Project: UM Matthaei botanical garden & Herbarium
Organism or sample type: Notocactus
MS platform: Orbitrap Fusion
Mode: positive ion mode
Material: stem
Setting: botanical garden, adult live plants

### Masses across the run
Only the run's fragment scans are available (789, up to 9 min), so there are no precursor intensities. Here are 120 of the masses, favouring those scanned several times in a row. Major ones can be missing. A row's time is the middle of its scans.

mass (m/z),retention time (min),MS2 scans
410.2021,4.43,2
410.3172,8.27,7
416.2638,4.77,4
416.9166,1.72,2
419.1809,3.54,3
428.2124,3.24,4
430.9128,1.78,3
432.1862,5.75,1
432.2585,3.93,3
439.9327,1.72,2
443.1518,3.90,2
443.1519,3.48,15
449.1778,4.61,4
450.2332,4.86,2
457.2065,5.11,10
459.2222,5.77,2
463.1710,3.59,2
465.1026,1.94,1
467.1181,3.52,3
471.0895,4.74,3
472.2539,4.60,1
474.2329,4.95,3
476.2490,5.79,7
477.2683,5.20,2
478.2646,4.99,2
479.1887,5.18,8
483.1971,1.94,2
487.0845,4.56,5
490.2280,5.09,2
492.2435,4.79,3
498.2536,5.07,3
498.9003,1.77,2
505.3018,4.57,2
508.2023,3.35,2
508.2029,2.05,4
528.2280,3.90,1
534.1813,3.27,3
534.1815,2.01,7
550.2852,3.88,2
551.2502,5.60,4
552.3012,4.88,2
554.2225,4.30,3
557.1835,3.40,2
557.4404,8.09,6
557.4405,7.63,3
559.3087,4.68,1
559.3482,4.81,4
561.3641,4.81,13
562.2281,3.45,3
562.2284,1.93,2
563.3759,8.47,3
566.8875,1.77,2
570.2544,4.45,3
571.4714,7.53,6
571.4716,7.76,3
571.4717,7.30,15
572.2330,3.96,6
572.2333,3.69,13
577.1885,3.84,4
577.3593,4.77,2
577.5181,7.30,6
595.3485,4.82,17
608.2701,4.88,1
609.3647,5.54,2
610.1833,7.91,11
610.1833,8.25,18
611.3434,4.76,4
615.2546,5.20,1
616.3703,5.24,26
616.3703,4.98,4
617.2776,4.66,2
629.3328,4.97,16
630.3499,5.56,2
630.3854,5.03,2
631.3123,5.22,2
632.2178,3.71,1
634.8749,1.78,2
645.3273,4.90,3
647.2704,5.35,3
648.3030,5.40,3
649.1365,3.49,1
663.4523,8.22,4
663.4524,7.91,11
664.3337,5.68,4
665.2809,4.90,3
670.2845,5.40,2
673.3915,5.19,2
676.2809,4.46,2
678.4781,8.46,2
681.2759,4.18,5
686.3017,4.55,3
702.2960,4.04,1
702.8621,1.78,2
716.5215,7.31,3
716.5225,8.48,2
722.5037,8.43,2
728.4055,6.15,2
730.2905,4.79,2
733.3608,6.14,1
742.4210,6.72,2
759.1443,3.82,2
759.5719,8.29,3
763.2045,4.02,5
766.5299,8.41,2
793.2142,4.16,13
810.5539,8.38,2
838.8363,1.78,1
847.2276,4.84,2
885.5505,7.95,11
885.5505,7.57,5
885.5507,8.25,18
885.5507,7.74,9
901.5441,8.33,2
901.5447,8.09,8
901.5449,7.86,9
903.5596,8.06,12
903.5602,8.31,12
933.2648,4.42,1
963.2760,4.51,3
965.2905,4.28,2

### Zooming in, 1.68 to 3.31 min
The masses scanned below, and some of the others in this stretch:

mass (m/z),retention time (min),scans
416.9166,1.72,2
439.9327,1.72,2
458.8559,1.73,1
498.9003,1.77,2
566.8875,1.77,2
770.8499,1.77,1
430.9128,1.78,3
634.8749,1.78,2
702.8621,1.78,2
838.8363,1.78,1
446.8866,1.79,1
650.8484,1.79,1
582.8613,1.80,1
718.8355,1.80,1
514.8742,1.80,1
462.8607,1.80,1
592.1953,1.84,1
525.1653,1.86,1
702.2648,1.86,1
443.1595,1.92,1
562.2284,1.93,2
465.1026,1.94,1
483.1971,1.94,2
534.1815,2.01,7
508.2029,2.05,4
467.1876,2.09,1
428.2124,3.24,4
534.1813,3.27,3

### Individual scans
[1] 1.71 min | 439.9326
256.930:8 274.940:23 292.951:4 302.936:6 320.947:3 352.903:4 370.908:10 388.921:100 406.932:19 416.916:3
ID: Likely inorganic or metal-containing ion. (p = 0.80)

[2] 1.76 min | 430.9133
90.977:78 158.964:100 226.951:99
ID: Likely salt cluster ion. (p = 0.80)

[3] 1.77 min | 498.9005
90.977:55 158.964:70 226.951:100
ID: Likely salt cluster ion. (p = 0.96)

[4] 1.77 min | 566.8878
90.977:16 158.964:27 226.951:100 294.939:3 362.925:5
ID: Likely salt cluster ion. (p = 0.80)

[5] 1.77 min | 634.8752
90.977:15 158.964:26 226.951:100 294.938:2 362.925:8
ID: Likely salt cluster ion. (p = 0.80)

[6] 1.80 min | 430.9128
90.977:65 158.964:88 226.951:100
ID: Likely salt cluster ion. (p = 0.80)

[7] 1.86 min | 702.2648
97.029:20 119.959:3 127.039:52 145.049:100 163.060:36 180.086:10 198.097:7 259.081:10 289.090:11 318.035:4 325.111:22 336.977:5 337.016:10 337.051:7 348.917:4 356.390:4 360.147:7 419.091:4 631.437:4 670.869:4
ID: By mass alone: 97.029 C5H5O2+. Candidate ion formulas, none certain: C28H50NO15P2+, score 0.10. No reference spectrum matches.

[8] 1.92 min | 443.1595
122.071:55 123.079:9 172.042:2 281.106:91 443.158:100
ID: Tentative composition C18H27N4O7S+. (p = 0.67).
Possible structures for C18H26N4O7S [M+H]+ (probability):
Cc1ncc(Cn2c(C)c(CCOC3OC(CO)C(O)C(O)C3O)sc2=O)c(N)n1 (in silico) (0.17)
not listed (0.83)
Peak assignments:
m/z 122.071 C6H8N3+
m/z 123.079 C6H9N3+•
m/z 443.158 C18H27N4O7S+ precursor

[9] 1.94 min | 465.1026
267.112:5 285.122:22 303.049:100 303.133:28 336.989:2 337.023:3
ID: Composition C21H21O12+; not identified further. (p = 0.99).
Peak assignments:
m/z 303.049 C15H11O7+

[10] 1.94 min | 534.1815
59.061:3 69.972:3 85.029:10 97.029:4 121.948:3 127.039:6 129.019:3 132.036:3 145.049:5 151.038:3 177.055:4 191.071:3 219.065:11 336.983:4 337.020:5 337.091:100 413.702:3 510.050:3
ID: Tentative composition C22H32NO14+. (p = 0.66).
Peak assignments:
m/z 85.029 C4H5O2+
m/z 127.039 C6H7O3+
m/z 145.049 C6H9O4+
m/z 177.055 C10H9O3+
m/z 219.065 C12H11O4+
m/z 337.091 C16H17O8+

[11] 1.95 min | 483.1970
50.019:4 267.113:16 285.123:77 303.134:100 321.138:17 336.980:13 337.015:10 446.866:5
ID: Ion C22H31N2O10+, likely [M+H]+ of C22H30N2O10; structure open. A better scan would help confirm this. (p = 0.83).
Peak assignments:
m/z 285.123 C16H17N2O3+
m/z 303.134 C16H19N2O4+

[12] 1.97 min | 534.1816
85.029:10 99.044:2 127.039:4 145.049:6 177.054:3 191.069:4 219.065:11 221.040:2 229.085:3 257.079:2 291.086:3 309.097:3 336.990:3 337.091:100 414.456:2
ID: Tentative composition C22H32NO14+. (p = 0.66).
Peak assignments:
m/z 85.029 C4H5O2+
m/z 145.049 C6H9O4+
m/z 219.065 C12H11O4+
m/z 337.091 C16H17O8+

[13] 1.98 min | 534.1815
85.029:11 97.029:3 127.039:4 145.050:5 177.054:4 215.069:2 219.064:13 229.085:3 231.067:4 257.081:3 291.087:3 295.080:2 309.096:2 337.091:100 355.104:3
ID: Tentative composition C22H32NO14+. (p = 0.66).
Peak assignments:
m/z 85.029 C4H5O2+
m/z 145.050 C6H9O4+
m/z 337.091 C16H17O8+

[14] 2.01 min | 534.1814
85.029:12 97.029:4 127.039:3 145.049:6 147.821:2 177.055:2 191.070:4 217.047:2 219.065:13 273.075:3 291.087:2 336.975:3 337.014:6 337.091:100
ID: Tentative composition C22H32NO14+. (p = 0.66).
Peak assignments:
m/z 85.029 C4H5O2+
m/z 145.049 C6H9O4+
m/z 219.065 C12H11O4+
m/z 337.091 C16H17O8+

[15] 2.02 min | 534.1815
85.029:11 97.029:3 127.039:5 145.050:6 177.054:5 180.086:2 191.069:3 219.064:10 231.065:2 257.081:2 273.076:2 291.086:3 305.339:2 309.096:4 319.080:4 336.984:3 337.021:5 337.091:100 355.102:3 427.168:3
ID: Tentative composition C22H32NO14+. (p = 0.66).
Peak assignments:
m/z 85.029 C4H5O2+
m/z 127.039 C6H7O3+
m/z 145.050 C6H9O4+
m/z 177.054 C10H9O3+
m/z 337.091 C16H17O8+

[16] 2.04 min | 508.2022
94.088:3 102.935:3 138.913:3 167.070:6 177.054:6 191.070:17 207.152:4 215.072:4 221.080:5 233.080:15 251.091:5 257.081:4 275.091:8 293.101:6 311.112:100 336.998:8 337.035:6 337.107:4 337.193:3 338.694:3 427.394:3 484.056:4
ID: Ion C21H34NO13+, likely [M+NH4]+ of C21H30O13; structure open. (p = 0.94).
Peak assignments:
m/z 167.070 C9H11O3+
m/z 177.054 C10H9O3+
m/z 191.070 C11H11O3+
m/z 221.080 C12H13O4+
m/z 233.080 C13H13O4+
m/z 251.091 C13H15O5+
m/z 257.081 C15H13O4+
m/z 275.091 C15H15O5+
m/z 311.112 C15H19O7+

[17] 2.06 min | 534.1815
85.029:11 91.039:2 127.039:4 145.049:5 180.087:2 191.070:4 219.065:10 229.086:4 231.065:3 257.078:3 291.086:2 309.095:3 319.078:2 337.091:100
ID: Tentative composition C22H32NO14+. (p = 0.66).
Peak assignments:
m/z 85.029 C4H5O2+
m/z 145.049 C6H9O4+
m/z 219.065 C12H11O4+
m/z 337.091 C16H17O8+

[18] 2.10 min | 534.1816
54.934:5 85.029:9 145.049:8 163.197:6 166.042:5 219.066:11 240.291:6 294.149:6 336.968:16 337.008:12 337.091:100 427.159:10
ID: Tentative composition C22H32NO14+. (p = 0.66).
Peak assignments:
m/z 85.029 C4H5O2+
m/z 145.049 C6H9O4+
m/z 219.066 C12H11O4+
m/z 294.149 C19H20NO2+
m/z 336.968 C9H5O14+
m/z 337.091 C16H17O8+
m/z 427.159 C20H27O10+

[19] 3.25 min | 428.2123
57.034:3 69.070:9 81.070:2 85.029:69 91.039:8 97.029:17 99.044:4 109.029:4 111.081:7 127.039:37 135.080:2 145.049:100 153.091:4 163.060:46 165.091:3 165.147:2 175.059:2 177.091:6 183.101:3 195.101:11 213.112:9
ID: Ion C17H34NO11+, likely [M+NH4]+ of C17H30O11; structure open. (p = 0.99).
Possible structures for C17H30O11 [M+NH4]+ (probability):
CC(C)=CCOC1OC(COC2OC(CO)C(O)C(O)C2O)C(O)C(O)C1O (0.27)
Lentztrehalose B, CC(C)=CCOC1C(CO)OC(OC2OC(CO)C(O)C(O)C2O)C(O)C1O (0.03)
not listed (0.70)
Peak assignments:
m/z 69.070 C5H9+
m/z 85.029 C4H5O2+
m/z 91.039 C3H7O3+
m/z 97.029 C5H5O2+
m/z 99.044 C5H7O2+
m/z 109.029 C6H5O2+
m/z 111.081 C7H11O+
m/z 127.039 C6H7O3+
m/z 145.049 C6H9O4+
m/z 153.091 C9H13O2+
m/z 163.060 C6H11O5+
m/z 177.091 C11H13O2+
m/z 195.101 C11H15O3+
m/z 213.112 C11H17O4+

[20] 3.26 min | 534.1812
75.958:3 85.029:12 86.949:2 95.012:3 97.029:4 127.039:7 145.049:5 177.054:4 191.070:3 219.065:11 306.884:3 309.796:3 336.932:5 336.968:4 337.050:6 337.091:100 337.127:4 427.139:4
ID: Tentative composition C22H32NO14+. (p = 0.66).
Peak assignments:
m/z 85.029 C4H5O2+
m/z 127.039 C6H7O3+
m/z 145.049 C6H9O4+
m/z 219.065 C12H11O4+
m/z 336.968 C9H5O14+
m/z 337.091 C16H17O8+

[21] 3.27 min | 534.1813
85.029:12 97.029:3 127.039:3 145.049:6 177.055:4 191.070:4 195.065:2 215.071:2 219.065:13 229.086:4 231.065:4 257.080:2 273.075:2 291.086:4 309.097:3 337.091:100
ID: Tentative composition C22H32NO14+. (p = 0.66).
Peak assignments:
m/z 85.029 C4H5O2+
m/z 145.049 C6H9O4+
m/z 191.070 C11H11O3+
m/z 219.065 C12H11O4+
m/z 337.091 C16H17O8+

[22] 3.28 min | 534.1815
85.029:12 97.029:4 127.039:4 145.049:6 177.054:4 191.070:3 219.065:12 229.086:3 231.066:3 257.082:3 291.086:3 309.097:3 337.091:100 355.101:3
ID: Tentative composition C22H32NO14+. (p = 0.66).
Peak assignments:
m/z 85.029 C4H5O2+
m/z 127.039 C6H7O3+
m/z 145.049 C6H9O4+
m/z 177.054 C10H9O3+
m/z 219.065 C12H11O4+
m/z 337.091 C16H17O8+

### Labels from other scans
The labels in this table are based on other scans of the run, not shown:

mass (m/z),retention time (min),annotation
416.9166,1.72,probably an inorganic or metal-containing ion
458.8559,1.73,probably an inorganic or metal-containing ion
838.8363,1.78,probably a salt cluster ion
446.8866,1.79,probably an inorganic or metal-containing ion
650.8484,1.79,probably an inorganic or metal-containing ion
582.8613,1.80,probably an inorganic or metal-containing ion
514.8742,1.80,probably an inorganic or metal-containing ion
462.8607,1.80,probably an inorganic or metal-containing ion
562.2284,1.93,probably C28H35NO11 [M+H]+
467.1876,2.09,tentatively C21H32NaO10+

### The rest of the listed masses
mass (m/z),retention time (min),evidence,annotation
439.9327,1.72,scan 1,probably an inorganic or metal-containing ion
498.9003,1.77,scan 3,probably a salt cluster ion
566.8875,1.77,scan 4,probably a salt cluster ion
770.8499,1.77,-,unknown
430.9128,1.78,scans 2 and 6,probably a salt cluster ion
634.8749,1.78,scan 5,probably a salt cluster ion
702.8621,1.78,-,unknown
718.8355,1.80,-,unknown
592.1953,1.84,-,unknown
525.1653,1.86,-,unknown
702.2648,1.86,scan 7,unknown
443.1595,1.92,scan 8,tentatively C18H27N4O7S+
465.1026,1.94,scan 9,C21H21O12+
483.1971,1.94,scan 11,probably C22H30N2O10 [M+H]+
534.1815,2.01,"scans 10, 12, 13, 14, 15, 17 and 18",tentatively C22H32NO14+
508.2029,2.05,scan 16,probably C21H30O13 [M+NH4]+
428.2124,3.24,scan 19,probably C17H30O11 [M+NH4]+
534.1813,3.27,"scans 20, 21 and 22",tentatively C22H32NO14+